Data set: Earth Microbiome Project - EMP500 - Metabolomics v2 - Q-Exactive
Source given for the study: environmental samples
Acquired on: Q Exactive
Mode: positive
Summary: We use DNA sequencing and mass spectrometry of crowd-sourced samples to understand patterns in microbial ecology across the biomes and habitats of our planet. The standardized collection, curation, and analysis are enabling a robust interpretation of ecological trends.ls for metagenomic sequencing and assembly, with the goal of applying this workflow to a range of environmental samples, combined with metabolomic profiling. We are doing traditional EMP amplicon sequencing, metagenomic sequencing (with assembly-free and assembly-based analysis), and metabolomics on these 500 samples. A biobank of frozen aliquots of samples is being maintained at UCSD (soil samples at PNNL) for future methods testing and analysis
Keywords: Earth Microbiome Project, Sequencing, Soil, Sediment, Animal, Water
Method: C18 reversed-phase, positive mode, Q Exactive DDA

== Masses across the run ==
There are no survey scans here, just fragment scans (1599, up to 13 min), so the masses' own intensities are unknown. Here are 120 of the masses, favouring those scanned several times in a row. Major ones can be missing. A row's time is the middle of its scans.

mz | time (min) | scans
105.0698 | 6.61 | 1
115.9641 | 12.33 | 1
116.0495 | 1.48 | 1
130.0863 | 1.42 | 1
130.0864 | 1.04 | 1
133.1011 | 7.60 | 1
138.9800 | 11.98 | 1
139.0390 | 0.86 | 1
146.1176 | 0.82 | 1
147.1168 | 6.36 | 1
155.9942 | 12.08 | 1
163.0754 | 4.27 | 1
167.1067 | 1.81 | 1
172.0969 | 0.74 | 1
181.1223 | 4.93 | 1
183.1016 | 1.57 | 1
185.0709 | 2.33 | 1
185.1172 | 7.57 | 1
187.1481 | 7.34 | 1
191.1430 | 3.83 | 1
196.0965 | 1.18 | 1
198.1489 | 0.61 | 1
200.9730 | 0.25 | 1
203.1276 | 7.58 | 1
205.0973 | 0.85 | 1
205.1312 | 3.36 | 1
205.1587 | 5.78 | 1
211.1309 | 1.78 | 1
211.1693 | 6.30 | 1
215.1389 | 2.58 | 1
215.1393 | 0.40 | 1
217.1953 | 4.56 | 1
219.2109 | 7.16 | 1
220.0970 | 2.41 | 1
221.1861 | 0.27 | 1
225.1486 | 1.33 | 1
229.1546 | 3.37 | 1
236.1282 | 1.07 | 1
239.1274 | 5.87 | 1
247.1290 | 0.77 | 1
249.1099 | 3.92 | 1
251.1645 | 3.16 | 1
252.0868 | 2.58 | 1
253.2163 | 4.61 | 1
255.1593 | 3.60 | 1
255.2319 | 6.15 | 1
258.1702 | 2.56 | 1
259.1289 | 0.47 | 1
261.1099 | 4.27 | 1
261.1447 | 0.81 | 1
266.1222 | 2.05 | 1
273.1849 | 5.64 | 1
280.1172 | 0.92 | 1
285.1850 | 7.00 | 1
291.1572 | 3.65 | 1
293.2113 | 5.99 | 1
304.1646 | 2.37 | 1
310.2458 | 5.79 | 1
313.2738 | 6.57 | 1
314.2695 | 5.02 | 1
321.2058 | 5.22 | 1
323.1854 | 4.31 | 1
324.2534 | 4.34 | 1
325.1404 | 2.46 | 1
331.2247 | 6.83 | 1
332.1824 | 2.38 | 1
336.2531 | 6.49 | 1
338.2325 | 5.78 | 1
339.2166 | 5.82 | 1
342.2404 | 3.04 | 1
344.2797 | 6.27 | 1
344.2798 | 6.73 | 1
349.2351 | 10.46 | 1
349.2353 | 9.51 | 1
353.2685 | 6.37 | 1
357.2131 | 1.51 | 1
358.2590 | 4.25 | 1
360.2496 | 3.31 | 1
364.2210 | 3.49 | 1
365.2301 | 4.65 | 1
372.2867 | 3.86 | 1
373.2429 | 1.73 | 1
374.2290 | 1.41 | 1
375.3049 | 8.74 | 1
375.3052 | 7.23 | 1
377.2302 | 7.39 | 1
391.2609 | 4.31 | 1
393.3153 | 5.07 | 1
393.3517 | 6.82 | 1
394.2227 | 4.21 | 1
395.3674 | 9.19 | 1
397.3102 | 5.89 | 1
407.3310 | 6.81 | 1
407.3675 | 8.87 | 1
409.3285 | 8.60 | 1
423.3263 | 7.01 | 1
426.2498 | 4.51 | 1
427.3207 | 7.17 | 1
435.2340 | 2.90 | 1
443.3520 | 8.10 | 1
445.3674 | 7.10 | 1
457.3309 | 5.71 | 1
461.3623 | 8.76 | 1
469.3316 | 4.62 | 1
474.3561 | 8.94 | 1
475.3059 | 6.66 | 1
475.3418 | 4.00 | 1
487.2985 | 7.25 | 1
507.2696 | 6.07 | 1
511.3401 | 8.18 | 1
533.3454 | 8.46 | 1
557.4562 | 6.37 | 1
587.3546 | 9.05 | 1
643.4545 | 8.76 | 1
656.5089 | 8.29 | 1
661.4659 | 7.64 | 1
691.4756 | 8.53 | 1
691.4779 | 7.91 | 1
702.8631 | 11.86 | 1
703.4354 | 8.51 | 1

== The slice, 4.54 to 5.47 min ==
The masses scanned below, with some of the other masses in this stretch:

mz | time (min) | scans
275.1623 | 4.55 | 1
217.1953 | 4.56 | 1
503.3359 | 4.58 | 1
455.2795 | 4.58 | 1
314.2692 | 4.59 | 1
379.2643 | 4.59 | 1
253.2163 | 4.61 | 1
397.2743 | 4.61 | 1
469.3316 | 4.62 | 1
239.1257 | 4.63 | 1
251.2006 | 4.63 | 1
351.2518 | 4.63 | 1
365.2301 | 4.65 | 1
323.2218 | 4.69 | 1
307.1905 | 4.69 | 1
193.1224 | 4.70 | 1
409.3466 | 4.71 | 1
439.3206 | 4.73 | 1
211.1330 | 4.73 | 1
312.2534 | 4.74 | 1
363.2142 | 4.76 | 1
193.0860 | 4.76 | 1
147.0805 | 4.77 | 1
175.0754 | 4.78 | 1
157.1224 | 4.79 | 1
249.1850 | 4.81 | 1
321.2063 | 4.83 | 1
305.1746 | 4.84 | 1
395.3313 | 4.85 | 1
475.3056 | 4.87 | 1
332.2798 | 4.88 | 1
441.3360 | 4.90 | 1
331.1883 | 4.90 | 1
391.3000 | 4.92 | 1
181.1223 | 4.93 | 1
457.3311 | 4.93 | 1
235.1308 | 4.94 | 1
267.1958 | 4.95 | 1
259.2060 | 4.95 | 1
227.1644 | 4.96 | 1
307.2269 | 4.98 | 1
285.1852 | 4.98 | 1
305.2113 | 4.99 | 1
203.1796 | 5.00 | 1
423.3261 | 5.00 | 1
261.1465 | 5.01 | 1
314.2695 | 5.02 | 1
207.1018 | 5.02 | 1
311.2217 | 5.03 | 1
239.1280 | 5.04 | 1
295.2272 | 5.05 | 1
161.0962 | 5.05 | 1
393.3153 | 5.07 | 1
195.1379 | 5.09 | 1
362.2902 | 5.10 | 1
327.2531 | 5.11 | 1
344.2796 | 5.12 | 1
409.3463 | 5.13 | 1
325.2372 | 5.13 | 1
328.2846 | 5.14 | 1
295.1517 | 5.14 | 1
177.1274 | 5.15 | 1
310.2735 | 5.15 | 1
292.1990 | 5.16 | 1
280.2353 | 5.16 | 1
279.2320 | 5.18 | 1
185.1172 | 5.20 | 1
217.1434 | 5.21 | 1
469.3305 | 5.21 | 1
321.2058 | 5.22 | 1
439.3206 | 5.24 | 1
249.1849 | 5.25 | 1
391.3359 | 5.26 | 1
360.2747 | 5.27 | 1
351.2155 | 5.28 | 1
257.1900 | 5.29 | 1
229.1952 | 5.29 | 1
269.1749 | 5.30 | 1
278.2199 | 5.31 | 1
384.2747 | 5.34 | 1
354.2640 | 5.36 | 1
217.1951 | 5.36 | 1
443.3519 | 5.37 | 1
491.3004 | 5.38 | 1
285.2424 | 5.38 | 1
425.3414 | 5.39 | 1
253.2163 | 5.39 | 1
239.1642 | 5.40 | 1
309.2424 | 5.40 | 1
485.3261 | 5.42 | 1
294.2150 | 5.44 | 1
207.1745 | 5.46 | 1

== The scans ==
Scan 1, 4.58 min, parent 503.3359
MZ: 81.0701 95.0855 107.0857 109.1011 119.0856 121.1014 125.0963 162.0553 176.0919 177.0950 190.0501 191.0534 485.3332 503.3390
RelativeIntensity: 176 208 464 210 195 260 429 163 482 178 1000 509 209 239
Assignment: Ion formula C30H47O6+; adduct and structure open. This scan alone may not settle the call. Confidence 0.95.
Fragment ions: 81.0701 = C6H9+; 95.0855 = C7H11+; 107.0857 = C8H11+; 109.1011 = C8H13+; 119.0856 = C9H11+; 125.0963 = C8H13O+; 503.3390 = C30H47O6+ precursor

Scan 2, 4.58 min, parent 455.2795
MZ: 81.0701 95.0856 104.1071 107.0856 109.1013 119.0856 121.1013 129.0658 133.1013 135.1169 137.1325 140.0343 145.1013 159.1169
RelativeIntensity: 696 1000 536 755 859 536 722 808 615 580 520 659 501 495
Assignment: Ion formula probably C28H39O5+. Confidence 0.80.
Fragment ions: 81.0701 = C6H9+; 95.0856 = C7H11+; 107.0856 = C8H11+; 109.1013 = C8H13+; 119.0856 = C9H11+; 137.1325 = C10H17+; 159.1169 = C12H15+

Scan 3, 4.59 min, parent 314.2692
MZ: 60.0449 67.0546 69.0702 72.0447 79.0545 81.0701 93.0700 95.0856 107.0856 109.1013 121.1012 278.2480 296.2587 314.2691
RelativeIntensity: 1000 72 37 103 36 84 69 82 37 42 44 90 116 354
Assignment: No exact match. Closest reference: 3-hydroxyhexadecanoyl glycine, CCCCCCCCCCCCCC(O)CC(=O)NCC(=O)O ([M+H]+ 330.2639), shifted by -15.9949 (-O). 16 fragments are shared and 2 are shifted. Ion C18H36NO3+, neutral C18H35NO3. The link is tentative.
Fragment ions: 60.0449 = C2H6NO+; 67.0546 = C5H7+; 69.0702 = C5H9+; 79.0545 = C6H7+; 81.0701 = C6H9+; 93.0700 = C7H9+; 95.0856 = C7H11+; 107.0856 = C8H11+; 109.1013 = C8H13+; 296.2587 = C18H34NO2+ (loss of H2O); 314.2691 = C18H36NO3+ precursor

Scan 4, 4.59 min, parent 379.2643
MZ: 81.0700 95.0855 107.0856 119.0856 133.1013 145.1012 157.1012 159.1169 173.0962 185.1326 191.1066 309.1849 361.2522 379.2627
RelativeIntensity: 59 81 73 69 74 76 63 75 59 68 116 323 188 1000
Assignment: Ion formula probably C26H35O2+. Confidence 0.72.
Fragment ions: 81.0700 = C6H9+; 95.0855 = C7H11+; 107.0856 = C8H11+; 119.0856 = C9H11+; 157.1012 = C12H13+; 159.1169 = C12H15+; 173.0962 = C12H13O+; 185.1326 = C14H17+; 191.1066 = C12H15O2+; 309.1849 = C21H25O2+ (loss of C5H10); 361.2522 = C26H33O+ (loss of H2O); 379.2627 = C26H35O2+ precursor

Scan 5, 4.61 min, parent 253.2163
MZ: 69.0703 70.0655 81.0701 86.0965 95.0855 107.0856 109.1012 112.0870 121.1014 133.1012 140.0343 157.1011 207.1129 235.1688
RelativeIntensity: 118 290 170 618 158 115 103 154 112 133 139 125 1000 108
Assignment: Fragments with one fitting formula: 109.1012 C8H13+, 107.0856 C8H11+, 95.0855 C7H11+, 81.0701 C6H9+, 69.0703 C5H9+.

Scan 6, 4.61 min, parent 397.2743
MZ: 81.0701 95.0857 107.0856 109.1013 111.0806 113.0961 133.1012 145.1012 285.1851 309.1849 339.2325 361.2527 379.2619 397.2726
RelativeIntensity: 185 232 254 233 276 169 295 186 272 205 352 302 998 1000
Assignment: Ion formula probably C26H37O3+. Confidence 0.53.
Fragment ions: 81.0701 = C6H9+; 95.0857 = C7H11+; 107.0856 = C8H11+; 109.1013 = C8H13+; 111.0806 = C7H11O+; 113.0961 = C7H13O+; 285.1851 = C19H25O2+; 309.1849 = C21H25O2+ (loss of C5H12O); 339.2325 = C23H31O2+ (loss of C3H6O); 361.2527 = C26H33O+ (loss of 2 H2O); 397.2726 = C26H37O3+ precursor

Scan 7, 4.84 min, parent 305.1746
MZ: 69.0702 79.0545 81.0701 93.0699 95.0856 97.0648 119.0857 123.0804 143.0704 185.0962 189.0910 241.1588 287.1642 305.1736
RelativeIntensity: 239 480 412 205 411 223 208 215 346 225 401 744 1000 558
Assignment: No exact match. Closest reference: 12,15-dihydroxy-7-methyl-8-oxabicyclo[11.3.0]hexadeca-2,10-dien-9-one, CC1CCCC=CC2CC(O)CC2C(O)C=CC(=O)O1 ([M+H-H2O]+ 263.1642), shifted by +42.0106 (+C2H2O). 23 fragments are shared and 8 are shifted. Ion formula C18H25O4+. Treat the relationship as a lead only.
Fragment ions: 69.0702 = C5H9+; 79.0545 = C6H7+; 81.0701 = C6H9+; 93.0699 = C7H9+; 95.0856 = C7H11+; 97.0648 = C6H9O+; 119.0857 = C9H11+; 123.0804 = C8H11O+; 185.0962 = C13H13O+; 189.0910 = C12H13O2+; 241.1588 = C17H21O+ (loss of CH2O2 + H2O); 287.1642 = C18H23O3+ (loss of H2O); 305.1736 = C18H25O4+ precursor

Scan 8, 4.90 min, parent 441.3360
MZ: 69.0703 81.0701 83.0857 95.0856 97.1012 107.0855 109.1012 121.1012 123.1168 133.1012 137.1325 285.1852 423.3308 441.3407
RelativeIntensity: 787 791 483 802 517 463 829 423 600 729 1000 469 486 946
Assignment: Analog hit: Ergosterol peroxide | CC(C)C(C)C=CC(C)C1CCC2C1(C)CCC1C23C=CC2(CC(O)CCC12C)OO3 | [M+H]+ | delta +12.0000 | +C. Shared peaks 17, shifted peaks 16. Ion C29H45O3+, neutral C29H44O3. The link is tentative.
Fragment ions: 69.0703 = C5H9+; 81.0701 = C6H9+; 83.0857 = C6H11+; 95.0856 = C7H11+; 97.1012 = C7H13+; 107.0855 = C8H11+; 109.1012 = C8H13+; 123.1168 = C9H15+; 137.1325 = C10H17+; 441.3407 = C29H45O3+ precursor

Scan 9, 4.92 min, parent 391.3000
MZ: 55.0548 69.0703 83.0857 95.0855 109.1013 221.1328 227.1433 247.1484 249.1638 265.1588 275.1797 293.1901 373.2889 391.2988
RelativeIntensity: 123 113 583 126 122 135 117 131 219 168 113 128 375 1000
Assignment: Ion formula probably C28H39O+. Confidence 0.55.
Fragment ions: 55.0548 = C4H7+; 69.0703 = C5H9+; 83.0857 = C6H11+; 95.0855 = C7H11+; 109.1013 = C8H13+; 221.1328 = C17H17+; 227.1433 = C16H19O+; 247.1484 = C19H19+; 249.1638 = C19H21+; 265.1588 = C19H21O+; 275.1797 = C21H23+; 293.1901 = C21H25O+ (loss of C7H14); 373.2889 = C28H37+ (loss of H2O); 391.2988 = C28H39O+ precursor

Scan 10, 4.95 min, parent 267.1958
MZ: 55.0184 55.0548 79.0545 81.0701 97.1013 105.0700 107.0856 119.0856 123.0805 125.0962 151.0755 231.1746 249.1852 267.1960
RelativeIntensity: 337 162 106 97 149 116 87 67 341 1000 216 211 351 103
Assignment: Ion formula C16H27O3+; adduct and structure open. Confidence 1.00.
Fragment ions: 55.0184 = C3H3O+; 55.0548 = C4H7+; 79.0545 = C6H7+; 81.0701 = C6H9+; 97.1013 = C7H13+; 105.0700 = C8H9+; 107.0856 = C8H11+; 119.0856 = C9H11+; 123.0805 = C8H11O+; 125.0962 = C8H13O+; 151.0755 = C9H11O2+; 231.1746 = C16H23O+ (loss of 2 H2O); 249.1852 = C16H25O2+ (loss of H2O); 267.1960 = C16H27O3+ precursor

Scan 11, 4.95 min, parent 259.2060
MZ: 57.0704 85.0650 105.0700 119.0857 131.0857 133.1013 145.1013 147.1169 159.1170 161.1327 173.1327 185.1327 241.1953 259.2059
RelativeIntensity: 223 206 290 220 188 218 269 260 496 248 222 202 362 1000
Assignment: Ion formula C18H27O+; adduct and structure open. Confidence 1.00.
Fragment ions: 57.0704 = C4H9+; 85.0650 = C5H9O+; 105.0700 = C8H9+; 119.0857 = C9H11+; 159.1170 = C12H15+; 161.1327 = C12H17+ (loss of C6H10O); 173.1327 = C13H17+ (loss of C5H10O); 185.1327 = C14H17+ (loss of C4H10O); 241.1953 = C18H25+ (loss of H2O); 259.2059 = C18H27O+ precursor

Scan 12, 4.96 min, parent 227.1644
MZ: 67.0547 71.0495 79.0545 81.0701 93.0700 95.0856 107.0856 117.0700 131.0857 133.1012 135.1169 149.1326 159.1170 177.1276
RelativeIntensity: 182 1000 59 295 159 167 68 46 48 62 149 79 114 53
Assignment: Ion formula C13H23O3+; adduct and structure open. Confidence 1.00. Class: Fatty Acyls.
Fragment ions: 67.0547 = C5H7+; 71.0495 = C4H7O+; 79.0545 = C6H7+; 81.0701 = C6H9+; 93.0700 = C7H9+; 95.0856 = C7H11+; 107.0856 = C8H11+; 117.0700 = C9H9+; 149.1326 = C11H17+ (loss of C2H6O3); 159.1170 = C12H15+; 177.1276 = C12H17O+

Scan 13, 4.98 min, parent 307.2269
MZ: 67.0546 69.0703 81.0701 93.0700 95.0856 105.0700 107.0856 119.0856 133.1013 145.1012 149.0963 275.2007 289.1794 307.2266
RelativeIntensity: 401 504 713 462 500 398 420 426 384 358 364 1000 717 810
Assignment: Ion formula C19H31O3+; adduct and structure open. Confidence 1.00.
Fragment ions: 67.0546 = C5H7+; 69.0703 = C5H9+; 81.0701 = C6H9+; 93.0700 = C7H9+; 95.0856 = C7H11+; 105.0700 = C8H9+; 107.0856 = C8H11+; 119.0856 = C9H11+; 149.0963 = C10H13O+; 275.2007 = C18H27O2+ (loss of CH4O); 307.2266 = C19H31O3+ precursor

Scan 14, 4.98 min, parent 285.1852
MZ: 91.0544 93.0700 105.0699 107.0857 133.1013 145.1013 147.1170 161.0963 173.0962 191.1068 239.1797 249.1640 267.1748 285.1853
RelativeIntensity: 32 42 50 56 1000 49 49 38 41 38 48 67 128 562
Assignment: Ion formula C19H25O2+; adduct and structure open. Confidence 1.00.
Fragment ions: 93.0700 = C7H9+; 105.0699 = C8H9+; 107.0857 = C8H11+; 173.0962 = C12H13O+; 239.1797 = C18H23+ (loss of CH2O2); 249.1640 = C19H21+ (loss of 2 H2O); 267.1748 = C19H23O+ (loss of H2O); 285.1853 = C19H25O2+ precursor

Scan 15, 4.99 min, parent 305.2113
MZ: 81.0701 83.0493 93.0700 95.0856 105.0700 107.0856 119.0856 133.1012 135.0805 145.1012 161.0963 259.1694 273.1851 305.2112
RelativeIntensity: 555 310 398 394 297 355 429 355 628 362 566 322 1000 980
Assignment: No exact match. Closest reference: FA 18:3;O2 ([M+H-H2O]+ 293.2111), shifted by +12.0000 (+C). 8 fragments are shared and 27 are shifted. Ion formula C19H29O3+. Treat the relationship as a lead only.
Fragment ions: 81.0701 = C6H9+; 83.0493 = C5H7O+; 93.0700 = C7H9+; 95.0856 = C7H11+; 105.0700 = C8H9+; 107.0856 = C8H11+; 119.0856 = C9H11+; 135.0805 = C9H11O+; 161.0963 = C11H13O+; 305.2112 = C19H29O3+ precursor

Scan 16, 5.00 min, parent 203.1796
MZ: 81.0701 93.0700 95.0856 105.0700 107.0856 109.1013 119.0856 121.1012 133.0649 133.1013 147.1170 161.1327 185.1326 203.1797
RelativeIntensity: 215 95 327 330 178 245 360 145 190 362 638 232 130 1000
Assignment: Ion formula C15H23+; adduct and structure open. Confidence 1.00.
Fragment ions: 81.0701 = C6H9+; 93.0700 = C7H9+; 95.0856 = C7H11+; 105.0700 = C8H9+ (loss of C7H14); 107.0856 = C8H11+ (loss of C7H12); 109.1013 = C8H13+ (loss of C7H10); 119.0856 = C9H11+ (loss of C6H12); 161.1327 = C12H17+ (loss of C3H6); 203.1797 = C15H23+ precursor

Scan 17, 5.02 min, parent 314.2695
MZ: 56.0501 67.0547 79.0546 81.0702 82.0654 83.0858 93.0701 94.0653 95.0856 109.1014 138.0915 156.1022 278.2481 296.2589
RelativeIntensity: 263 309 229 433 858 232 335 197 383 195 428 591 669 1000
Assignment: Level 3: related to SPB 17:1;O2, with +CO (+27.9949 Da). 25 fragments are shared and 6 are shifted. Ion C18H36NO3+, neutral C18H35NO3. The formula is firmer than the structure.
Fragment ions: 56.0501 = C3H6N+; 67.0547 = C5H7+; 79.0546 = C6H7+; 81.0702 = C6H9+; 82.0654 = C5H8N+; 83.0858 = C6H11+; 93.0701 = C7H9+; 95.0856 = C7H11+; 109.1014 = C8H13+; 138.0915 = C8H12NO+; 278.2481 = C18H32NO+ (loss of 2 H2O); 296.2589 = C18H34NO2+ (loss of H2O)

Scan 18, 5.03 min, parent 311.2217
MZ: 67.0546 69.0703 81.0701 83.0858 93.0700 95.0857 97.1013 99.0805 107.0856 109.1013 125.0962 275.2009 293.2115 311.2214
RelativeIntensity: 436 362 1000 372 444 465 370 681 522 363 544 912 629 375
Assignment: Ion formula C18H31O4+; adduct and structure open. Confidence 1.00.
Fragment ions: 67.0546 = C5H7+; 69.0703 = C5H9+; 81.0701 = C6H9+; 83.0858 = C6H11+; 93.0700 = C7H9+; 95.0857 = C7H11+; 97.1013 = C7H13+; 99.0805 = C6H11O+; 107.0856 = C8H11+; 109.1013 = C8H13+; 125.0962 = C8H13O+; 275.2009 = C18H27O2+ (loss of 2 H2O); 293.2115 = C18H29O3+ (loss of H2O); 311.2214 = C18H31O4+ precursor

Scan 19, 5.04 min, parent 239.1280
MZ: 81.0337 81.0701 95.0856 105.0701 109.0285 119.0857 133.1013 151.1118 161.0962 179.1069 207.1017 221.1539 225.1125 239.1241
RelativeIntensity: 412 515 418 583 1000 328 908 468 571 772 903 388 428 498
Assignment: Likely formula C13H18O4 ([M+H]+, ion C13H19O4+). Confidence 0.82.
Candidates for C13H18O4 [M+H]+, with the chance of each: COC(=O)CCCCCCc1ccc(C=O)o1 (in silico) 8%; methyl 7-(4-formylfuran-3-yl)heptanoate, COC(=O)CCCCCCc1cocc1C=O 6%; 8-(5-formylfuran-2-yl)octanoic acid, O=Cc1ccc(CCCCCCCC(=O)O)o1 5%; methyl 7-(3,5-dioxocyclopenten-1-yl)heptanoate, COC(=O)CCCCCCC1=CC(=O)CC1=O 5%; something else 76%
Fragment ions: 81.0337 = C5H5O+; 81.0701 = C6H9+; 95.0856 = C7H11+; 105.0701 = C8H9+; 109.0285 = C6H5O2+; 119.0857 = C9H11+; 151.1118 = C10H15O+ (loss of C3H4O3); 161.0962 = C11H13O+ (loss of C2H6O3); 179.1069 = C11H15O2+ (loss of C2H4O2); 207.1017 = C12H15O3+ (loss of CH4O); 225.1125 = C12H17O4+ (loss of CH2)

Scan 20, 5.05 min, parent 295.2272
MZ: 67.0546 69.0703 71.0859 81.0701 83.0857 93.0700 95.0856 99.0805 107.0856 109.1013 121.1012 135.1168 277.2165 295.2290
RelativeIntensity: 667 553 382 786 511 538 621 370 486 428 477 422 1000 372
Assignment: Ion formula C18H31O3+; adduct and structure open. Confidence 1.00.
Fragment ions: 67.0546 = C5H7+; 69.0703 = C5H9+; 71.0859 = C5H11+; 81.0701 = C6H9+; 83.0857 = C6H11+; 93.0700 = C7H9+; 95.0856 = C7H11+; 99.0805 = C6H11O+; 107.0856 = C8H11+; 109.1013 = C8H13+; 277.2165 = C18H29O2+ (loss of H2O); 295.2290 = C18H31O3+ precursor

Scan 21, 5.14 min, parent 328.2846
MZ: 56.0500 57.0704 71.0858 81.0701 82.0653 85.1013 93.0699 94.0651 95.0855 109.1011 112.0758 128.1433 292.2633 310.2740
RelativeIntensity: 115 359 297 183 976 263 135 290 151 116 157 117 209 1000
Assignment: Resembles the [M+H]+ spectrum of SPB 17:1;O2 (m/z 286.2741); the precursor differs by +C2H2O. (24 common, 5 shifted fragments) That gives C19H37NO3 ([M+H]+). The formula is firmer than the structure.
Fragment ions: 56.0500 = C3H6N+; 57.0704 = C4H9+; 71.0858 = C5H11+; 81.0701 = C6H9+; 82.0653 = C5H8N+; 85.1013 = C6H13+; 93.0699 = C7H9+; 95.0855 = C7H11+; 109.1011 = C8H13+; 112.0758 = C6H10NO+; 292.2633 = C19H34NO+ (loss of 2 H2O); 310.2740 = C19H36NO2+ (loss of H2O)

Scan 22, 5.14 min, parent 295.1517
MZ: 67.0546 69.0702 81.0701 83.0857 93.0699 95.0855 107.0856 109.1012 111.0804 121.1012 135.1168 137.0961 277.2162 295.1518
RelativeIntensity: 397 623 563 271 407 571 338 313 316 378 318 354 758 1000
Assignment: Ion formula probably C14H24NaO5+. Confidence 0.52.
Fragment ions: 67.0546 = C5H7+; 69.0702 = C5H9+; 81.0701 = C6H9+; 83.0857 = C6H11+; 93.0699 = C7H9+; 95.0855 = C7H11+; 107.0856 = C8H11+; 109.1012 = C8H13+; 111.0804 = C7H11O+; 137.0961 = C9H13O+; 295.1518 = C14H24NaO5+ precursor

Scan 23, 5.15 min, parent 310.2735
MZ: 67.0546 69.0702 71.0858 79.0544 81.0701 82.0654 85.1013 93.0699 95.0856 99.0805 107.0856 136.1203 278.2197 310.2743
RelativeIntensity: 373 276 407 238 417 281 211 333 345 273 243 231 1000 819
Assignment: Elutes with scan 21, and the two masses fit one molecule, C19H37NO3, as [M+H]+ there and [M+H-H2O]+ here. The ion is then C19H36NO2+.
Fragment ions: 67.0546 = C5H7+; 69.0702 = C5H9+; 71.0858 = C5H11+; 79.0544 = C6H7+; 81.0701 = C6H9+; 82.0654 = C5H8N+; 85.1013 = C6H13+; 93.0699 = C7H9+; 95.0856 = C7H11+; 99.0805 = C6H11O+; 107.0856 = C8H11+; 310.2743 = C19H36NO2+ precursor

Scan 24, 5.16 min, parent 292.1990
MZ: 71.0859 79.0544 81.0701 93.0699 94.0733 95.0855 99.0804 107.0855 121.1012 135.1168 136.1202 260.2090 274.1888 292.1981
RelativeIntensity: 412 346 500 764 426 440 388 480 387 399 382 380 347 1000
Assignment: Ion formula C18H27O3+; adduct and structure open. What was isolated is the M+1 isotope of that ion. Confidence 0.98.

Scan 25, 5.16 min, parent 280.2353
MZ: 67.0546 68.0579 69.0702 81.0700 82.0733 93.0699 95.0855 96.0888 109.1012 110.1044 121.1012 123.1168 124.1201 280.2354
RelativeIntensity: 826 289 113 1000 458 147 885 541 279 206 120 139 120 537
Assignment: Ion formula C18H31O2+; adduct and structure open. Confidence 0.98. Class: Fatty Acyls. What was isolated is the M+1 isotope of that ion.

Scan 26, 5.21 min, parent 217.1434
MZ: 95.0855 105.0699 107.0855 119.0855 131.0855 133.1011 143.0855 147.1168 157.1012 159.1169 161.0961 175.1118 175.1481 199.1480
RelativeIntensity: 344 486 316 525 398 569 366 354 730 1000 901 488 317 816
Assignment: Likely formula C11H20O4 ([M+H]+, ion C11H21O4+).

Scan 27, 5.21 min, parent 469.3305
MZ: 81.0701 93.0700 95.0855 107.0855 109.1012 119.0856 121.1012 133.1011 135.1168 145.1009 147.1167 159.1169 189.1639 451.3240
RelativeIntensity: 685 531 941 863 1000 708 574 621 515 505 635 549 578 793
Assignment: Likely formula C30H44O4 ([M+H]+, ion C30H45O4+). Confidence 0.81. Class: Prenol lipids.
Candidates for C30H44O4 [M+H]+, with the chance of each: CC1(C(=O)O)CCC2(C)CCC3(C)C(=C2C1)CC(=O)C1C2(C)CCC(=O)C(C)(C)C2CCC13C 7%; CC1(C)CCC23CCC4(C)C(CCC5C6(C)CC(=O)C(=O)C(C)(C)C6CCC54C)C2C1OC3=O 3%; something else 90%
Fragment ions: 81.0701 = C6H9+; 93.0700 = C7H9+; 95.0855 = C7H11+; 107.0855 = C8H11+; 109.1012 = C8H13+; 119.0856 = C9H11+; 159.1169 = C12H15+; 189.1639 = C14H21+

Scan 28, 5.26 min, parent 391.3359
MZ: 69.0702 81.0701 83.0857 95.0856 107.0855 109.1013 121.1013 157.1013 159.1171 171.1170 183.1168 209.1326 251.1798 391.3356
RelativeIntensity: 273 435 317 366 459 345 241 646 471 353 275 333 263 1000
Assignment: Ion formula probably C29H43+. Another ion of the same compound would help confirm this. Confidence 0.86.
Fragment ions: 69.0702 = C5H9+; 81.0701 = C6H9+; 83.0857 = C6H11+; 95.0856 = C7H11+; 107.0855 = C8H11+; 109.1013 = C8H13+; 157.1013 = C12H13+; 159.1171 = C12H15+; 171.1170 = C13H15+; 183.1168 = C14H15+; 209.1326 = C16H17+; 251.1798 = C19H23+; 391.3356 = C29H43+ precursor

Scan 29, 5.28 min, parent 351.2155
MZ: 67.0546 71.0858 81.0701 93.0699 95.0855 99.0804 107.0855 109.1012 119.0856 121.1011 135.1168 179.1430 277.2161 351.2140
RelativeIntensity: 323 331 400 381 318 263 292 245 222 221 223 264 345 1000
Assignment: Losses from the precursor: C2H2O3 to 277.2161. Fragments with one fitting formula: 119.0856 C9H11+, 109.1012 C8H13+, 107.0855 C8H11+, 99.0804 C6H11O+, 95.0855 C7H11+, 93.0699 C7H9+, 81.0701 C6H9+, 71.0858 C5H11+, 67.0546 C5H7+.

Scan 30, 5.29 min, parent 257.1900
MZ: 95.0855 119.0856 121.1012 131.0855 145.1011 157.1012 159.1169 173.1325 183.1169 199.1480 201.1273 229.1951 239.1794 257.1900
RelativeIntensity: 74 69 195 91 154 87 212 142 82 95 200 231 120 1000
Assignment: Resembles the [M+H-2H2O]+ spectrum of 7-hydroxy-10-(hydroxymethyl)-4,8,11,15-tetramethylbicyclo[11.2.0]pentadeca-4,8,14-trien-6-one (CC1=CC(=O)C(O)C(C)=CC(CO)C(C)CC2C=C(C)C2CC1, m/z 283.2056); the precursor differs by -C2H2. (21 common, 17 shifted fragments) Ion formula C18H25O+. The formula is firmer than the structure.
Fragment ions: 95.0855 = C7H11+; 119.0856 = C9H11+; 157.1012 = C12H13+; 159.1169 = C12H15+ (loss of C6H10O); 173.1325 = C13H17+ (loss of C5H8O); 183.1169 = C14H15+ (loss of C4H10O); 199.1480 = C15H19+ (loss of C3H6O); 201.1273 = C14H17O+ (loss of C4H8); 229.1951 = C17H25+ (loss of CO); 239.1794 = C18H23+ (loss of H2O); 257.1900 = C18H25O+ precursor

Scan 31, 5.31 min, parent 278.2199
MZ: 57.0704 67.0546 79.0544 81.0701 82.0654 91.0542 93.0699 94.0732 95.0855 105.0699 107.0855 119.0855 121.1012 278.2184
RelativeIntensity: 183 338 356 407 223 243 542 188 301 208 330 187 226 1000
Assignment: Ion formula C18H29O2+; adduct and structure open. What was isolated is the M+1 isotope of that ion. Confidence 0.95.

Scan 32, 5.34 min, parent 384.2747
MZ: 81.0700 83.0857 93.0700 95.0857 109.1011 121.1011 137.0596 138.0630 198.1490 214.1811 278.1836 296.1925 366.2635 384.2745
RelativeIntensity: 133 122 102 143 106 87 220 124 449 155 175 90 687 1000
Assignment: Likely formula C21H37NO5 ([M+H]+, ion C21H38NO5+). Confidence 0.70.
Fragment ions: 81.0700 = C6H9+; 83.0857 = C6H11+; 93.0700 = C7H9+; 95.0857 = C7H11+; 109.1011 = C8H13+; 137.0596 = C8H9O2+; 198.1490 = C11H20NO2+; 214.1811 = C12H24NO2+; 366.2635 = C21H36NO4+ (loss of H2O); 384.2745 = C21H38NO5+ precursor

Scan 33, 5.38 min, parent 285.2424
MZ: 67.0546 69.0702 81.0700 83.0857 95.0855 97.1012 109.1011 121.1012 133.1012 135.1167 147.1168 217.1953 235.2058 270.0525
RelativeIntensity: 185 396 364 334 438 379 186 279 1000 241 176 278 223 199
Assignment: Ion formula C17H33O3+; adduct and structure open. Confidence 1.00. Class: Fatty Acyls.
Fragment ions: 67.0546 = C5H7+; 69.0702 = C5H9+; 81.0700 = C6H9+; 83.0857 = C6H11+; 95.0855 = C7H11+; 97.1012 = C7H13+; 109.1011 = C8H13+; 217.1953 = C16H25+; 235.2058 = C16H27O+

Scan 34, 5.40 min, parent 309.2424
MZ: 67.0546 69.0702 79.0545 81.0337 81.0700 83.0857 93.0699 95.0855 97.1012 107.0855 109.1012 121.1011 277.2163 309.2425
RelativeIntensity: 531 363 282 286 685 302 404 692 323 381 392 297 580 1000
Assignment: Tentatively the lipid FA 18:3;O methyl ester (C19H32O3, [M+H]+). Confidence 0.63.
Fragment ions: 67.0546 = C5H7+; 69.0702 = C5H9+; 79.0545 = C6H7+; 81.0337 = C5H5O+; 81.0700 = C6H9+; 83.0857 = C6H11+; 93.0699 = C7H9+; 95.0855 = C7H11+; 97.1012 = C7H13+; 107.0855 = C8H11+; 109.1012 = C8H13+; 277.2163 = C18H29O2+ (loss of CH4O); 309.2425 = C19H33O3+ precursor

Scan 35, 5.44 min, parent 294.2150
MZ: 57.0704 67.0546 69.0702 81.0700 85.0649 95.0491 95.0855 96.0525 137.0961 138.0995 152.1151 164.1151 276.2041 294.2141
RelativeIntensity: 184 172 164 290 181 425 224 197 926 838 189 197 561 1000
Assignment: Ion formula C18H29O3+; adduct and structure open. What was isolated is the M+1 isotope of that ion. Confidence 0.98.

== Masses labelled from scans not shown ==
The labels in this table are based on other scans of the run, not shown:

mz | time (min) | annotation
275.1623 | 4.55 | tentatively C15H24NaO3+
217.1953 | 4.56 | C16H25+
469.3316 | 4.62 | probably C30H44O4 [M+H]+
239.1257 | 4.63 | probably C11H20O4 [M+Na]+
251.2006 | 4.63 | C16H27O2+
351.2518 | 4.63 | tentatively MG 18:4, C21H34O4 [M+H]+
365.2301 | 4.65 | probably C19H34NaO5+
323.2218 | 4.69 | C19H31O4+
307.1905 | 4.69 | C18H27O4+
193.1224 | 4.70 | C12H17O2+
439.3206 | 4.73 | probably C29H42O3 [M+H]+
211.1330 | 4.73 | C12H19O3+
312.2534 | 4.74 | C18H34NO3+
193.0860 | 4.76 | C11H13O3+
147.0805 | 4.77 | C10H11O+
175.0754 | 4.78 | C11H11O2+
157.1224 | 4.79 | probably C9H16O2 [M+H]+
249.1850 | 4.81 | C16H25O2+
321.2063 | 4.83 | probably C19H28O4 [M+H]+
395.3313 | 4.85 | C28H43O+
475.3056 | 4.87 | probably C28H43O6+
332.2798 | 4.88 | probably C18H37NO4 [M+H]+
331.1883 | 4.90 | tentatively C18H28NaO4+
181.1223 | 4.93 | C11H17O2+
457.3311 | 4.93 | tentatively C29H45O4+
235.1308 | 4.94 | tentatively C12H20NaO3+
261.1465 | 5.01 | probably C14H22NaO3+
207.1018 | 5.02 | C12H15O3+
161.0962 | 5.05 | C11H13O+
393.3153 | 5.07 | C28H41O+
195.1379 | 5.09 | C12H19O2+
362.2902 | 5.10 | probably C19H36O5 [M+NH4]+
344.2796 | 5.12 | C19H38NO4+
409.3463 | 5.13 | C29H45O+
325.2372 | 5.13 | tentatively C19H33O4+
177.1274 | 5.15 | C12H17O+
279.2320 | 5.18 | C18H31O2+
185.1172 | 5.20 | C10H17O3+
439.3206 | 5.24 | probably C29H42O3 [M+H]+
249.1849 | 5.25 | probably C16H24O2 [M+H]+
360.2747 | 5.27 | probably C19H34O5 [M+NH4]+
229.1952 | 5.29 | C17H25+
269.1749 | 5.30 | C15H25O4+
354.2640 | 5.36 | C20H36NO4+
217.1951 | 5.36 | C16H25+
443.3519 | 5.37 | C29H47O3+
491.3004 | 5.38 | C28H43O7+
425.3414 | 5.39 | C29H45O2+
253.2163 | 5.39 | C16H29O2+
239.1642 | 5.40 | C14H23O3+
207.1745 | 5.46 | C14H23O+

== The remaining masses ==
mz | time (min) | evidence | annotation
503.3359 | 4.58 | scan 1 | probably C30H47O6+
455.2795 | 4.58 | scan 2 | tentatively C28H39O5+
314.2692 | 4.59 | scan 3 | probably C18H35NO3 [M+H]+
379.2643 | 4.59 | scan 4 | tentatively C26H35O2+
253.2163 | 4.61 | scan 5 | no label
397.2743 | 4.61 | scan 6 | tentatively C26H37O3+
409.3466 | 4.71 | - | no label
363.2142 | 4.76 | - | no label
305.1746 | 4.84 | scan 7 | C18H25O4+
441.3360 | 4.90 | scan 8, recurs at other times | probably C29H44O3 [M+H]+ (perhaps background, or a peak's tail)
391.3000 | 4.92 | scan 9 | tentatively C28H39O+
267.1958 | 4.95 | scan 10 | C16H27O3+
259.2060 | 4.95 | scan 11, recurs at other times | C18H27O+ (perhaps background, or a peak's tail)
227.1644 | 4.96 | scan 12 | C13H23O3+
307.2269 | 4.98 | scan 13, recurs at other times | C19H31O3+ (perhaps background, or a peak's tail)
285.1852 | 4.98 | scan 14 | C19H25O2+
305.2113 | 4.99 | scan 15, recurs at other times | C19H29O3+ (perhaps background, or a peak's tail)
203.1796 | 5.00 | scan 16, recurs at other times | C15H23+ (perhaps background, or a peak's tail)
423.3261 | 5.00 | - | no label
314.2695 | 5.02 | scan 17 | C18H36NO3+
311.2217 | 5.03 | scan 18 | C18H31O4+
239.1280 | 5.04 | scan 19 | probably C13H18O4 [M+H]+
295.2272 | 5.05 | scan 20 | C18H31O3+
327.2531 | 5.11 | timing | probably [M+H-H2O]+ of the molecule that gives 362.2902 (C19H36O5)
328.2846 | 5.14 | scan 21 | probably C19H37NO3 [M+H]+
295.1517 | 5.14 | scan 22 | tentatively C14H24NaO5+
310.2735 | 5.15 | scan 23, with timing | probably [M+H-H2O]+ of the molecule that gives 328.2846 (C19H37NO3)
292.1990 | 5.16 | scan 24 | perhaps an isotope peak of C18H27O3+
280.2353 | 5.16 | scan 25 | perhaps an isotope peak of C18H31O2+
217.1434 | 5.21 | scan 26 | probably C11H20O4 [M+H]+
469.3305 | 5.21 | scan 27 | probably C30H44O4 [M+H]+
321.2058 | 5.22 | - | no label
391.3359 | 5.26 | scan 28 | tentatively C29H43+
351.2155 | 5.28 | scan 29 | no label
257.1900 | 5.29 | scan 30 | C18H25O+
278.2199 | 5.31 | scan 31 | perhaps an isotope peak of C18H29O2+
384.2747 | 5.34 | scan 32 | probably C21H37NO5 [M+H]+
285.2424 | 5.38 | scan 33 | C17H33O3+
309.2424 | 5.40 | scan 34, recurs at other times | tentatively FA 18:3;O methyl ester, C19H32O3 [M+H]+ (perhaps background, or a peak's tail)
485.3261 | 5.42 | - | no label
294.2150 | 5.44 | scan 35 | perhaps an isotope peak of C18H29O3+

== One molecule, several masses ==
- At 5.10 min, 2 masses probably come from one molecule, C19H36O5: 362.2902 [M+NH4]+ and 327.2531 [M+H-H2O]+.
- At 5.14 min, 2 masses probably come from one molecule, C19H37NO3: 328.2846 [M+H]+ and 310.2735 [M+H-H2O]+.